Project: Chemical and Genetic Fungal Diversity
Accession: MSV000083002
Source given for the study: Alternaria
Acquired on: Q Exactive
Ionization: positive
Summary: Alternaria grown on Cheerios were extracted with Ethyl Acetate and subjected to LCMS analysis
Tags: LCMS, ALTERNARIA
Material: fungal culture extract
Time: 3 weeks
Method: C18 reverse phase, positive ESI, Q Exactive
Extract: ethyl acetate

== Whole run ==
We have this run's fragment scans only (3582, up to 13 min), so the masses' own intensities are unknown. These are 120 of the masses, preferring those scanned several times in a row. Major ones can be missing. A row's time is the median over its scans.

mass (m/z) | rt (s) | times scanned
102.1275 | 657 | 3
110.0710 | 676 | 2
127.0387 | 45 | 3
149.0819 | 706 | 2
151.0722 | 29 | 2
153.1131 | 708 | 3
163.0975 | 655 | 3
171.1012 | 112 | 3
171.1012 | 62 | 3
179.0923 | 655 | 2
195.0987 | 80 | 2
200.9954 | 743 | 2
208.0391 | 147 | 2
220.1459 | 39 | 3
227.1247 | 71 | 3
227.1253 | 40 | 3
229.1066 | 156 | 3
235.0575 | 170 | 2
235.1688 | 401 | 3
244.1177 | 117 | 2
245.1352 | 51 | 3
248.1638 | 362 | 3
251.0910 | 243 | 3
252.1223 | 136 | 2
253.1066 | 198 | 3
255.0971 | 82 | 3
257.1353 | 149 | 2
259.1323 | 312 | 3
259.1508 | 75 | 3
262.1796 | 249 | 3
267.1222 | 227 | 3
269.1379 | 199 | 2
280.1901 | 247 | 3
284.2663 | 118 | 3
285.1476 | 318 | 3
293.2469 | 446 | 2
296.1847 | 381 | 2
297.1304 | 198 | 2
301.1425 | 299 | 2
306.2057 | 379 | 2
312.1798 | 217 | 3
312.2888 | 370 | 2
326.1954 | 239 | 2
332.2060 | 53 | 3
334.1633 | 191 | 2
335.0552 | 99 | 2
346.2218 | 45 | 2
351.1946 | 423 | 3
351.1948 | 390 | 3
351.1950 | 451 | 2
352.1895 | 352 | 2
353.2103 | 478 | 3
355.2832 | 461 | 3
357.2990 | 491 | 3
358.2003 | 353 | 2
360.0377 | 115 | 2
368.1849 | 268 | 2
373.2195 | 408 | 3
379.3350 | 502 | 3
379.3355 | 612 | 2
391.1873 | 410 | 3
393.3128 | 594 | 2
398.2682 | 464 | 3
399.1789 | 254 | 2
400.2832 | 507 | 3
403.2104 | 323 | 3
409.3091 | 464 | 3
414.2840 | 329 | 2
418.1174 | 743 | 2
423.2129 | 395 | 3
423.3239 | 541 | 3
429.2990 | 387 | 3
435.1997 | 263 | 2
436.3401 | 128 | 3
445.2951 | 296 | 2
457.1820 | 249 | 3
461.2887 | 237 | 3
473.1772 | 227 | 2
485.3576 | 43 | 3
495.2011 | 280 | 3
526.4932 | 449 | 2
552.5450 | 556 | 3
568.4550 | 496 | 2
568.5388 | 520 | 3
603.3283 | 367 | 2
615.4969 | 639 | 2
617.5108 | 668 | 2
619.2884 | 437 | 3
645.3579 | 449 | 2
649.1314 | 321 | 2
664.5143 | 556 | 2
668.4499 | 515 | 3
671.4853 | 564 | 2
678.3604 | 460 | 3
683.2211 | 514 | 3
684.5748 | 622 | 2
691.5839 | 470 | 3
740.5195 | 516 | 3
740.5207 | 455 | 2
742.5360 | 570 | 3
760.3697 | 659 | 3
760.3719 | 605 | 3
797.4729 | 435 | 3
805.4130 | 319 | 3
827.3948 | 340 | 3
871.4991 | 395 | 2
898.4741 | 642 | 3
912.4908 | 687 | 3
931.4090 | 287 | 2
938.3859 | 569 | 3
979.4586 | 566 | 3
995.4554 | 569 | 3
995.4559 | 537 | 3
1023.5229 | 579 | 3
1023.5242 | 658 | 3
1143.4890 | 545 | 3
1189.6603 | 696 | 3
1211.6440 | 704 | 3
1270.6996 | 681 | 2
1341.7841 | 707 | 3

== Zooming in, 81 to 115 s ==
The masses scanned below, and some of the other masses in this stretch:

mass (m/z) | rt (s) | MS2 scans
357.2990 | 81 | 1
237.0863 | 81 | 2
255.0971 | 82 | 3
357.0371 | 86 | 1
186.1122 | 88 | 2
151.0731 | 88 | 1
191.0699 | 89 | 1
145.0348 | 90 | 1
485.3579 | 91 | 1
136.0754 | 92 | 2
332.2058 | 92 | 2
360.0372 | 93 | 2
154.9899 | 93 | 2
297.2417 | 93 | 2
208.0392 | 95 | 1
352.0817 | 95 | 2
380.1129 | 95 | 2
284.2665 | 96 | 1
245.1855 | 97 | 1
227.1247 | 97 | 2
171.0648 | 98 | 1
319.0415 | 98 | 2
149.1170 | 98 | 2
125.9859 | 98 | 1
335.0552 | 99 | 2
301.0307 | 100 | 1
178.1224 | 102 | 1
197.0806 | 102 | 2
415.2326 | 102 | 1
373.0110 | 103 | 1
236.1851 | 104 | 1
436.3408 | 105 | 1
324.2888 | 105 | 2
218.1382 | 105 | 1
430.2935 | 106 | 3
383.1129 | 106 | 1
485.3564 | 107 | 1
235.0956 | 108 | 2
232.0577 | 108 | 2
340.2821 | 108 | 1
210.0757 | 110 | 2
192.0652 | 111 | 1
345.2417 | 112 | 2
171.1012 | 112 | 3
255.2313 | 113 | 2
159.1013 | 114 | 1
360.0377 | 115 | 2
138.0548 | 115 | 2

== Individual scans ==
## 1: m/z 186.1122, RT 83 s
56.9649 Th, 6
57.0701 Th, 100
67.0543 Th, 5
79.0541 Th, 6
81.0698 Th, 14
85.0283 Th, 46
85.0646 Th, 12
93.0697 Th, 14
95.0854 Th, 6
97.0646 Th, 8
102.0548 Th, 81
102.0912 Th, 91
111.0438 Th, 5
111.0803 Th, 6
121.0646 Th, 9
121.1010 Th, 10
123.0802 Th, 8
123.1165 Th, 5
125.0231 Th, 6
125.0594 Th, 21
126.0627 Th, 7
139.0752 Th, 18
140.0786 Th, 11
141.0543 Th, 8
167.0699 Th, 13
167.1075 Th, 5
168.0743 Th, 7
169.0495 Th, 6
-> C9H16NO3+; most likely C9H15NO3 as [M+H]+. No structure assigned.
Possible structures for C9H15NO3 [M+H]+ (probability): 0.07 CC(=O)CC(=O)NC(=O)CC(C)C (in silico); 0.06 2-methyl-N-(3-oxobutanoyl)butanamide, CCC(C)C(=O)NC(=O)CC(C)=O; 0.04 N-(3-oxobutanoyl)pentanamide, CCCCC(=O)NC(=O)CC(C)=O; 0.83 none of these
Peak assignments: 141.0543: C7H9O3+; 139.0752: C8H11O2+; 125.0594: C7H9O2+; 123.0802: C8H11O+; 121.0646: C8H9O+; 111.0803: C7H11O+; 111.0438: C6H7O2+; 102.0912: C5H12NO+; 102.0548: C4H8NO2+; 97.0646: C6H9O+; 95.0854: C7H11+; 93.0697: C7H9+; 85.0646: C5H9O+; 85.0283: C4H5O2+; 81.0698: C6H9+; 79.0541: C6H7+; 67.0543: C5H7+; 57.0701: C4H9+

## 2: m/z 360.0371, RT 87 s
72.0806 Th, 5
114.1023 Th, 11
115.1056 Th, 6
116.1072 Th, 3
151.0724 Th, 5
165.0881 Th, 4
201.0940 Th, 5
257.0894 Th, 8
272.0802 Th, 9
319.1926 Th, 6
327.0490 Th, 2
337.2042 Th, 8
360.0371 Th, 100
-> Small ions: 116.1072 C6H14NO+, 114.1023 C5H12N3+, 72.0806 C4H10N+.

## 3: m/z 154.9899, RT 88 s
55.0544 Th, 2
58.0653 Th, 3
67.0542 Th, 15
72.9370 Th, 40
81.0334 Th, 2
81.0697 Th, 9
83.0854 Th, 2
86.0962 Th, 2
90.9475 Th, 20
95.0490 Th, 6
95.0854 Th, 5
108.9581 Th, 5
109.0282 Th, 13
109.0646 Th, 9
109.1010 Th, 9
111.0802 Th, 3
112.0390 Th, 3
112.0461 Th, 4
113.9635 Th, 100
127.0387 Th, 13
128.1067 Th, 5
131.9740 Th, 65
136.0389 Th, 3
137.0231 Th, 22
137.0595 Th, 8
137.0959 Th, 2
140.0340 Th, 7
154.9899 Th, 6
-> Probably not a sample metabolite as such: iron adduct ion, FeC4H7N2O+.

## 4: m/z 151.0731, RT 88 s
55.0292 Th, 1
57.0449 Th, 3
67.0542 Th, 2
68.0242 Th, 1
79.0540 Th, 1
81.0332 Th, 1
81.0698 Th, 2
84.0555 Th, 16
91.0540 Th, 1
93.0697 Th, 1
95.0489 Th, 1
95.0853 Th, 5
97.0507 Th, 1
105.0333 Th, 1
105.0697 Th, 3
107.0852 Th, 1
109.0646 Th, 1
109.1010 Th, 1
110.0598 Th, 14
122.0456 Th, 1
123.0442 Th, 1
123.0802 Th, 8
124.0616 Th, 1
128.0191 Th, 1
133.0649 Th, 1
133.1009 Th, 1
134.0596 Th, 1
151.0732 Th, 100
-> Small ions: 123.0802 C8H11O+, 110.0598 C6H8NO+, 109.0646 C7H9O+, 107.0852 C8H11+, 97.0507 C3H5N4+, 95.0853 C7H11+, 95.0489 C6H7O+, 84.0555 C3H6N3+, 81.0698 C6H9+, 68.0242 C2H2N3+, 67.0542 C5H7+, 57.0449 C2H5N2+.

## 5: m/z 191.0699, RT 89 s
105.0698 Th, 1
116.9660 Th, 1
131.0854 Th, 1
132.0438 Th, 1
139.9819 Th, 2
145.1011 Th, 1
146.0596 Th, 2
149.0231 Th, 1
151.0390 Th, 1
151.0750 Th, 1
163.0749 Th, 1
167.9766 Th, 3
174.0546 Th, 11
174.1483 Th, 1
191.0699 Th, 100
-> Best ion formula, uncertain: C11H11O3+. This scan alone may not settle the call.

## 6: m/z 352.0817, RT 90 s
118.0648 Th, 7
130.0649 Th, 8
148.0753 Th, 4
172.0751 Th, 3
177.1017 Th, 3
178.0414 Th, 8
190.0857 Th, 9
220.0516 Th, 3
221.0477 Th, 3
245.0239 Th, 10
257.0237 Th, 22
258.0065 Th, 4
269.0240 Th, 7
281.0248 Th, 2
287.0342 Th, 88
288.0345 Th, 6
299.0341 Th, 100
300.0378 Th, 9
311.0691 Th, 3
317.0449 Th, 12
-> Tentatively CC(=O)Nc1ccc(C(O)C(CO)NC(=O)C(Cl)Cl)cc1 (C13H16Cl2N2O4, [M+NH4]+).
Possible structures for C13H16Cl2N2O4 [M+NH4]+ (probability): 0.67 CC(=O)Nc1ccc(C(O)C(CO)NC(=O)C(Cl)Cl)cc1; 0.03 CC(=O)Nc1cccc(C(O)C(CO)NC(=O)C(Cl)Cl)c1 (in silico); 0.30 none of these
Peak assignments: 317.0449: C13H15Cl2N2O3+; 299.0341: C13H13Cl2N2O2+; 287.0342: C12H13Cl2N2O2+; 269.0240: C12H11Cl2N2O+; 257.0237: C11H11Cl2N2O+; 245.0239: C10H11Cl2N2O+; 190.0857: C11H12NO2+; 178.0414: C10H9ClN+; 148.0753: C9H10NO+; 130.0649: C9H8N+; 118.0648: C8H8N+

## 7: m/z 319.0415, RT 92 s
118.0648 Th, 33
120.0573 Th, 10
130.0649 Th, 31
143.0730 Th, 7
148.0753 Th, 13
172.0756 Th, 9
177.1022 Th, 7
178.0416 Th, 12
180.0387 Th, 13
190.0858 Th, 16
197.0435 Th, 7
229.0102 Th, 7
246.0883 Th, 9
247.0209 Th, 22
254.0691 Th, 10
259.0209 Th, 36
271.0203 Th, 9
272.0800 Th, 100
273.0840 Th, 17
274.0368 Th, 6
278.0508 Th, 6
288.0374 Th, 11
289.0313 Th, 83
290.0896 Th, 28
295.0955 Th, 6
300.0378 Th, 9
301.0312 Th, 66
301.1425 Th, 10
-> Likely metal adduct ion.

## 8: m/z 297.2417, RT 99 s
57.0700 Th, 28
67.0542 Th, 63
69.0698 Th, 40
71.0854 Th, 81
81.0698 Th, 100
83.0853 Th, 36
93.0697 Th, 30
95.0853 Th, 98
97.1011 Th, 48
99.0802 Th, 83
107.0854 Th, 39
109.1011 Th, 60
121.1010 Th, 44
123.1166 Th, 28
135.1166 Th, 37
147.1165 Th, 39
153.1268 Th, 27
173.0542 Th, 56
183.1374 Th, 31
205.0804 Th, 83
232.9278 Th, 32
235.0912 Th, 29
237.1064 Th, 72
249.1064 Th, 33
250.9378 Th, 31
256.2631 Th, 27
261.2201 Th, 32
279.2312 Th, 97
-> The ion is C18H33O3+.
Peak assignments: 279.2312: C18H31O2+; 261.2201: C18H29O+; 183.1374: C11H19O2+; 153.1268: C10H17O+; 147.1165: C11H15+; 135.1166: C10H15+; 123.1166: C9H15+; 121.1010: C9H13+; 109.1011: C8H13+; 107.0854: C8H11+; 99.0802: C6H11O+; 97.1011: C7H13+; 95.0853: C7H11+; 93.0697: C7H9+; 83.0853: C6H11+; 81.0698: C6H9+; 71.0854: C5H11+; 69.0698: C5H9+; 67.0542: C5H7+; 57.0700: C4H9+

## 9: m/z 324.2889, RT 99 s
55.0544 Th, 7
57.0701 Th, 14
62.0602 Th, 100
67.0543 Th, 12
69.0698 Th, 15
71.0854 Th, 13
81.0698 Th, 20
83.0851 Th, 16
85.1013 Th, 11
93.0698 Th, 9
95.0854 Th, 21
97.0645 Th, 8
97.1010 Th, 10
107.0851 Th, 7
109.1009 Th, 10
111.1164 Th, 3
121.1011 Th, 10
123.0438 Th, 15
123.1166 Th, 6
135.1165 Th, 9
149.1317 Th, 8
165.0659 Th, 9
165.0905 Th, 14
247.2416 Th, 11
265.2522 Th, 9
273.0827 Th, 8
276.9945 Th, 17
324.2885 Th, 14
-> [M+H]+ of NAE 18:2, C20H37NO2 (rule-based lipid annotation). Double-bond position and branching are not determined.
Peak assignments: 324.2885: C20H38NO2+ (precursor); 265.2522: C18H33O+; 247.2416: C18H31+; 165.0905: C10H13O2+; 149.1317: C11H17+; 135.1165: C10H15+; 123.1166: C9H15+; 123.0438: C7H7O2+; 121.1011: C9H13+; 109.1009: C8H13+; 107.0851: C8H11+; 97.1010: C7H13+; 97.0645: C6H9O+; 95.0854: C7H11+; 93.0698: C7H9+; 85.1013: C6H13+; 83.0851: C6H11+; 81.0698: C6H9+; 71.0854: C5H11+; 69.0698: C5H9+; 67.0543: C5H7+; 62.0602: C2H8NO+; 57.0701: C4H9+; 55.0544: C4H7+

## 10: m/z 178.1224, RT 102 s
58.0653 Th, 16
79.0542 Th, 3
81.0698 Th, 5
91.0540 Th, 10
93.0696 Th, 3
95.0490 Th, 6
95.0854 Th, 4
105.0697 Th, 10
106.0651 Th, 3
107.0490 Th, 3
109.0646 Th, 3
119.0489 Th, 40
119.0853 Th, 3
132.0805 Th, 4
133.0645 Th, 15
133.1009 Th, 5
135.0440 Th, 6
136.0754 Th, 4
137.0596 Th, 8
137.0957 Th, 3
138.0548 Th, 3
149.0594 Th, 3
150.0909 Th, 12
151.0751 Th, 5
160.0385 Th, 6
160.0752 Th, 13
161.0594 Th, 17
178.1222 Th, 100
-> The ion is C11H16NO+.
Possible structures for C11H16NO [M]+ (probability): 0.25 (2-formylphenyl)methyl-trimethylazanium, C[N+](C)(C)Cc1ccccc1C=O; 0.04 trimethyl(phenacyl)azanium, C[N+](C)(C)CC(=O)c1ccccc1; 0.03 (3-formylphenyl)methyl-trimethylazanium, C[N+](C)(C)Cc1cccc(C=O)c1; 0.68 none of these
Peak assignments: 178.1222: C11H16NO+ (precursor); 150.0909: C9H12NO+; 137.0957: C9H13O+; 136.0754: C8H10NO+; 133.1009: C10H13+; 133.0645: C9H9O+; 132.0805: C9H10N+; 119.0853: C9H11+; 119.0489: C8H7O+; 109.0646: C7H9O+; 107.0490: C7H7O+; 106.0651: C7H8N+; 105.0697: C8H9+; 95.0854: C7H11+; 95.0490: C6H7O+; 93.0696: C7H9+; 91.0540: C7H7+; 81.0698: C6H9+; 79.0542: C6H7+; 58.0653: C3H8N+

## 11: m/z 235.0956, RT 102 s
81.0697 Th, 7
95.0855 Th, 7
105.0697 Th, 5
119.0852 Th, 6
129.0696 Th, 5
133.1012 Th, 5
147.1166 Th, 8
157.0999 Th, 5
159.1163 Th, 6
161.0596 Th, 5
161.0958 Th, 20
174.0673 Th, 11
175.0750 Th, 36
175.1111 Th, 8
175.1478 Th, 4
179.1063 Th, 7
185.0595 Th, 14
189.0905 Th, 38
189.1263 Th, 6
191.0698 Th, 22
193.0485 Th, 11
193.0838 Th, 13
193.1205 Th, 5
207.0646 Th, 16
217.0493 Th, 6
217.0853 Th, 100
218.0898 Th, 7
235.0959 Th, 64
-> C13H15O4+; most likely C13H14O4 as [M+H]+. No structure assigned.
Peak assignments: 235.0959: C13H15O4+ (precursor); 217.0853: C13H13O3+; 207.0646: C11H11O4+; 193.0485: C10H9O4+; 191.0698: C11H11O3+; 189.0905: C12H13O2+; 185.0595: C12H9O2+; 179.1063: C11H15O2+; 175.0750: C11H11O2+; 174.0673: C11H10O2+•; 161.0958: C11H13O+; 161.0596: C10H9O2+; 157.0999: C12H13+; 147.1166: C11H15+; 133.1012: C10H13+; 129.0696: C10H9+; 119.0852: C9H11+; 105.0697: C8H9+; 95.0855: C7H11+; 81.0697: C6H9+

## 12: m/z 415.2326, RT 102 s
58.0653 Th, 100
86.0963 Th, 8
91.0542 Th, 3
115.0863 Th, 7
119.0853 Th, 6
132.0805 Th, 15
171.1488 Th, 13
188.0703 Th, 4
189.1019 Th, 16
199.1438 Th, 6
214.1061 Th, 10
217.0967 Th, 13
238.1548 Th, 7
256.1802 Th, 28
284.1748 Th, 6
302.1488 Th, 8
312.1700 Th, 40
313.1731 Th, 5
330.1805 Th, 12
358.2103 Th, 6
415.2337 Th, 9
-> Putatively Tentoxin (C22H30N4O4, [M+H]+): c1cccc(C=C2C(=O)NCC(=O)N(C)C(C)C(=O)NC(CC(C)C)C(=O)N2C)c1 Stereochemistry is not determined.
Peak assignments: 415.2337: C22H31N4O4+ (precursor); 358.2103: C20H28N3O3+; 330.1805: C18H24N3O3+; 312.1700: C18H22N3O2+; 284.1748: C17H22N3O+; 256.1802: C16H22N3+; 238.1548: C12H20N3O2+; 217.0967: C12H13N2O2+; 199.1438: C10H19N2O2+; 189.1019: C11H13N2O+; 188.0703: C11H10NO2+; 171.1488: C9H19N2O+; 132.0805: C9H10N+; 115.0863: C5H11N2O+; 91.0542: C7H7+; 86.0963: C5H12N+; 58.0653: C3H8N+

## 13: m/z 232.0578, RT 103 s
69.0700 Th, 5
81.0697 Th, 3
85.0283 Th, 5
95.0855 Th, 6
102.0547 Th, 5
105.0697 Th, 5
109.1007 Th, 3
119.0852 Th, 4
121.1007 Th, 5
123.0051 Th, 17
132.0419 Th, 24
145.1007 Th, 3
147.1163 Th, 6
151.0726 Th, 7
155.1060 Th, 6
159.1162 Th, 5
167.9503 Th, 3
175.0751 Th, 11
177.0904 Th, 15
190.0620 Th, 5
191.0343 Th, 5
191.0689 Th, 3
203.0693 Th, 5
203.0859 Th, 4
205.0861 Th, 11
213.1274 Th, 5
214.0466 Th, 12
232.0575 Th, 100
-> C10H11NNaO4+; most likely C10H11NO4 as [M+Na]+. No structure assigned.

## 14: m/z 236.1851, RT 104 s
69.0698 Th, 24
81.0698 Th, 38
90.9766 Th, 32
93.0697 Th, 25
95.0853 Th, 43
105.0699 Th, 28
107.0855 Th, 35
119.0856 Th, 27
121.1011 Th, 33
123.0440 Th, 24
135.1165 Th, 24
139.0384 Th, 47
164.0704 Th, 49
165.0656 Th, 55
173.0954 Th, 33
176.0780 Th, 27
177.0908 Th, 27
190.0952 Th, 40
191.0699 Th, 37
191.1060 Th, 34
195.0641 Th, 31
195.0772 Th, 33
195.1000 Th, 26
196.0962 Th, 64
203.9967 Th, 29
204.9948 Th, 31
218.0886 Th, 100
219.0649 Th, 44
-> No annotation.

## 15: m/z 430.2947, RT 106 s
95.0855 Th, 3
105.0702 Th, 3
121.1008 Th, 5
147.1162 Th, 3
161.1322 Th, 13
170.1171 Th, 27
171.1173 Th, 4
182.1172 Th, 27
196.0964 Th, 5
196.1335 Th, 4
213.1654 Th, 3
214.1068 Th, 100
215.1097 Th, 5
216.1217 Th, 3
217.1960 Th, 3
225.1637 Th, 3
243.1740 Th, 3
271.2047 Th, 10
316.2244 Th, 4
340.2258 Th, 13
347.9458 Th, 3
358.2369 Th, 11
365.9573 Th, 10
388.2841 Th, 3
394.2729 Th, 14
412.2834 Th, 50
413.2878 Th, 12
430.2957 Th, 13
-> [M+H]+ of C26H39NO4; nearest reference CCC(C)c1c(O)c(C(=O)C2C3C(C)CC(C)CC3C=CC2C2(C)OC2C)c(O)n1C, or a close isomer.
Peak assignments: 430.2957: C26H40NO4+ (precursor); 412.2834: C26H38NO3+; 394.2729: C26H36NO2+; 388.2841: C24H38NO3+; 358.2369: C22H32NO3+; 340.2258: C22H30NO2+; 243.1740: C17H23O+; 225.1637: C17H21+; 214.1068: C10H16NO4+; 196.1335: C11H18NO2+; 196.0964: C10H14NO3+; 182.1172: C10H16NO2+; 171.1173: C13H15+; 170.1171: C9H16NO2+; 161.1322: C12H17+; 147.1162: C11H15+; 121.1008: C9H13+; 105.0702: C8H9+; 95.0855: C7H11+

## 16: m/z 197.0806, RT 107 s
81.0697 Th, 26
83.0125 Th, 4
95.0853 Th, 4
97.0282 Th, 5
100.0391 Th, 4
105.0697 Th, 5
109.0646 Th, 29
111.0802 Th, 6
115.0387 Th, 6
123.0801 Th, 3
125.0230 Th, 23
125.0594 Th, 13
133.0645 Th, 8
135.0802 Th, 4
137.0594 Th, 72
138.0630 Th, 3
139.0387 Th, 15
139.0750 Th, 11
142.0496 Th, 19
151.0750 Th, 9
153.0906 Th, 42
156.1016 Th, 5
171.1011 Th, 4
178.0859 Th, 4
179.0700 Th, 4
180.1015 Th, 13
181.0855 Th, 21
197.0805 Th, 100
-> C10H13O4+; most likely C10H12O4 as [M+H]+. No structure assigned.
Peak assignments: 197.0805: C10H13O4+ (precursor); 179.0700: C10H11O3+; 153.0906: C9H13O2+; 151.0750: C9H11O2+; 139.0750: C8H11O2+; 139.0387: C7H7O3+; 137.0594: C8H9O2+; 135.0802: C9H11O+; 133.0645: C9H9O+; 125.0594: C7H9O2+; 125.0230: C6H5O3+; 123.0801: C8H11O+; 115.0387: C5H7O3+; 111.0802: C7H11O+; 109.0646: C7H9O+; 105.0697: C8H9+; 97.0282: C5H5O2+; 95.0853: C7H11+; 83.0125: C4H3O2+; 81.0697: C6H9+

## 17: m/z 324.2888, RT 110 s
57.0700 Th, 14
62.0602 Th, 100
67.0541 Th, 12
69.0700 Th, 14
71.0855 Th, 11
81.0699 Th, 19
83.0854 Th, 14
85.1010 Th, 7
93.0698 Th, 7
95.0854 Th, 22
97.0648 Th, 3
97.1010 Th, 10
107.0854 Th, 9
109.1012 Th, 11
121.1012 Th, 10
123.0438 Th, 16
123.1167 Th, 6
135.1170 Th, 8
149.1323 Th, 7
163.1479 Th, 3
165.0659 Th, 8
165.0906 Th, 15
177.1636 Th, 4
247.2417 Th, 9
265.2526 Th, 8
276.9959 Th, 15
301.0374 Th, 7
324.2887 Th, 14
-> [M+H]+ of NAE 18:2, C20H37NO2 (rule-based lipid annotation). The chain is known only by its carbons and double bonds.
Peak assignments: 324.2887: C20H38NO2+ (precursor); 265.2526: C18H33O+; 247.2417: C18H31+; 165.0906: C10H13O2+; 149.1323: C11H17+; 135.1170: C10H15+; 123.1167: C9H15+; 123.0438: C7H7O2+; 121.1012: C9H13+; 109.1012: C8H13+; 107.0854: C8H11+; 97.1010: C7H13+; 95.0854: C7H11+; 93.0698: C7H9+; 85.1010: C6H13+; 83.0854: C6H11+; 81.0699: C6H9+; 71.0855: C5H11+; 69.0700: C5H9+; 67.0541: C5H7+; 62.0602: C2H8NO+; 57.0700: C4H9+

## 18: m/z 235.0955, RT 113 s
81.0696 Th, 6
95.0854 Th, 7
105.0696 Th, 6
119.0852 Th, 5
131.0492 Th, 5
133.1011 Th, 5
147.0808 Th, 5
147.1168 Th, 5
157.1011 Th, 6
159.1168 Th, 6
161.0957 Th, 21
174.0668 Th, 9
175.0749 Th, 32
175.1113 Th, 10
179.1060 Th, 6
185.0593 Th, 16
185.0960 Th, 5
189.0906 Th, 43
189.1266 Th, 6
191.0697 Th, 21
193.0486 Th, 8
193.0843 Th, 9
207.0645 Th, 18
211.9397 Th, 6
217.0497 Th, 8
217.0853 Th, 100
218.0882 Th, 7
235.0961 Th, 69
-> C13H15O4+; most likely C13H14O4 as [M+H]+. No structure assigned.
Peak assignments: 235.0961: C13H15O4+ (precursor); 217.0853: C13H13O3+; 207.0645: C11H11O4+; 193.0486: C10H9O4+; 191.0697: C11H11O3+; 189.0906: C12H13O2+; 185.0593: C12H9O2+; 179.1060: C11H15O2+; 175.0749: C11H11O2+; 161.0957: C11H13O+; 157.1011: C12H13+; 147.1168: C11H15+; 147.0808: C10H11O+; 133.1011: C10H13+; 131.0492: C9H7O+; 119.0852: C9H11+; 105.0696: C8H9+; 95.0854: C7H11+; 81.0696: C6H9+

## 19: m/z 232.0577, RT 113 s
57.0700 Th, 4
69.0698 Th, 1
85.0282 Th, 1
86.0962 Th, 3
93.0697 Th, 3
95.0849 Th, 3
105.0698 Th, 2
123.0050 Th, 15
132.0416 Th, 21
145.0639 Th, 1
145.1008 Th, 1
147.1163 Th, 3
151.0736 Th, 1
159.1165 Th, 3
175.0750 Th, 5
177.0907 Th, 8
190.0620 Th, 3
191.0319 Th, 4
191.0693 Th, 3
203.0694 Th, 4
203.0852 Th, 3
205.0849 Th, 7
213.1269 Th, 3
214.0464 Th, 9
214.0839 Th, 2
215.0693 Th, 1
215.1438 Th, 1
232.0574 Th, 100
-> C10H11NNaO4+; most likely C10H11NO4 as [M+Na]+. No structure assigned.
Peak assignments: 232.0574: C10H11NNaO4+ (precursor); 214.0464: C10H9NNaO3+; 191.0319: C8H8NaO4+; 145.0639: C10H9O+; 132.0416: C6H7NNaO+; 123.0050: C4H4NaO3+; 105.0698: C8H9+; 95.0849: C7H11+; 93.0697: C7H9+; 85.0282: C4H5O2+; 69.0698: C5H9+; 57.0700: C4H9+

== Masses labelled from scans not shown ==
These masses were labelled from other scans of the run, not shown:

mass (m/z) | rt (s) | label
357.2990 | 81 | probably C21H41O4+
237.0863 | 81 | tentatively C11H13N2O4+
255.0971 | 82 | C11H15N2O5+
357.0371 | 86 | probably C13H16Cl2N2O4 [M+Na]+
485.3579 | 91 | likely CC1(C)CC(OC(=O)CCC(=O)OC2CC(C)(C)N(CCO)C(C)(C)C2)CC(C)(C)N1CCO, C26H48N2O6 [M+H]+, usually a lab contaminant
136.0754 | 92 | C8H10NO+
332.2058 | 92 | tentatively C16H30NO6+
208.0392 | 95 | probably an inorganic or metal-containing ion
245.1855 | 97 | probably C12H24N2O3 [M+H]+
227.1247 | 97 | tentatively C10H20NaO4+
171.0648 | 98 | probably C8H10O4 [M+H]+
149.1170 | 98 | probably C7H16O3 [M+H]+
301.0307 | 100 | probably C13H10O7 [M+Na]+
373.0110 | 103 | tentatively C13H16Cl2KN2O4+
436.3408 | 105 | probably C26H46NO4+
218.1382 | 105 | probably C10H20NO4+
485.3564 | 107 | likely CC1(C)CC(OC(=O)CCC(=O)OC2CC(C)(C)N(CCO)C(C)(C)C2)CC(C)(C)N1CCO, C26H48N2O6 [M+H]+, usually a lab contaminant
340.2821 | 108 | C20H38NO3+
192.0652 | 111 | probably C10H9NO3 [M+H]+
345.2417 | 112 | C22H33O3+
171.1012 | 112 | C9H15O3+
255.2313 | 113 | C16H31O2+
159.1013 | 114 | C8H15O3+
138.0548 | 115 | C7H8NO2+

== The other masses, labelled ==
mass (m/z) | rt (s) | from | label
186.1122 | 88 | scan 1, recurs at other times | probably C9H15NO3 [M+H]+ (perhaps background, or a peak's tail)
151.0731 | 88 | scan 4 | no label
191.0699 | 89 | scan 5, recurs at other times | tentatively C11H11O3+ (perhaps background, or a peak's tail)
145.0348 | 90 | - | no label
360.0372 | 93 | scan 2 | no label
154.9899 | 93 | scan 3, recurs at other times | probably an iron adduct ion (perhaps background, or a peak's tail)
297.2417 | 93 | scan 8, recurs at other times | C18H33O3+ (perhaps background, or a peak's tail)
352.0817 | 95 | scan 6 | tentatively CC(=O)Nc1ccc(C(O)C(CO)NC(=O)C(Cl)Cl)cc1, C13H16Cl2N2O4 [M+NH4]+
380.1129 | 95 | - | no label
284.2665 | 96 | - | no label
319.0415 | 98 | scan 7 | probably a metal adduct ion
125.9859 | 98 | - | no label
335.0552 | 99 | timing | probably [M+H]+ of the molecule that gives 352.0817 (tentatively CC(=O)Nc1ccc(C(O)C(CO)NC(=O)C(Cl)Cl)cc1)
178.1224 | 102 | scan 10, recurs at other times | C11H16NO+ (perhaps background, or a peak's tail)
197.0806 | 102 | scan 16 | probably C10H12O4 [M+H]+
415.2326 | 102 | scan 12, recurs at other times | putatively Tentoxin or an isomer, C22H30N4O4 [M+H]+ (perhaps background, or a peak's tail)
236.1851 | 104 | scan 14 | no label
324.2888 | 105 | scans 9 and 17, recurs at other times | NAE 18:2, C20H37NO2 [M+H]+ (perhaps background, or a peak's tail)
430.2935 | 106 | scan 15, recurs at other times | tentatively CCC(C)c1c(O)c(C(=O)C2C3C(C)CC(C)CC3C=CC2C2(C)OC2C)c(O)n1C or an isomer, C26H39NO4 [M+H]+ (perhaps background, or a peak's tail)
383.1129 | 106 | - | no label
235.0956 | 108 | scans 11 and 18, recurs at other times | probably C13H14O4 [M+H]+ (perhaps background, or a peak's tail)
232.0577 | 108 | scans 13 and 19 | probably C10H11NO4 [M+Na]+
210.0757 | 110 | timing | probably [M+H]+ of the molecule that gives 232.0577 (C10H11NO4)
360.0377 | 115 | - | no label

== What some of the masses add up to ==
- At 95 s, 2 masses probably come from one molecule, tentatively CC(=O)Nc1ccc(C(O)C(CO)NC(=O)C(Cl)Cl)cc1 (C13H16Cl2N2O4): 352.0817 [M+NH4]+ and 335.0552 [M+H]+.
- At 108 s, 2 masses probably come from one molecule, C10H11NO4: 232.0577 [M+Na]+ and 210.0757 [M+H]+.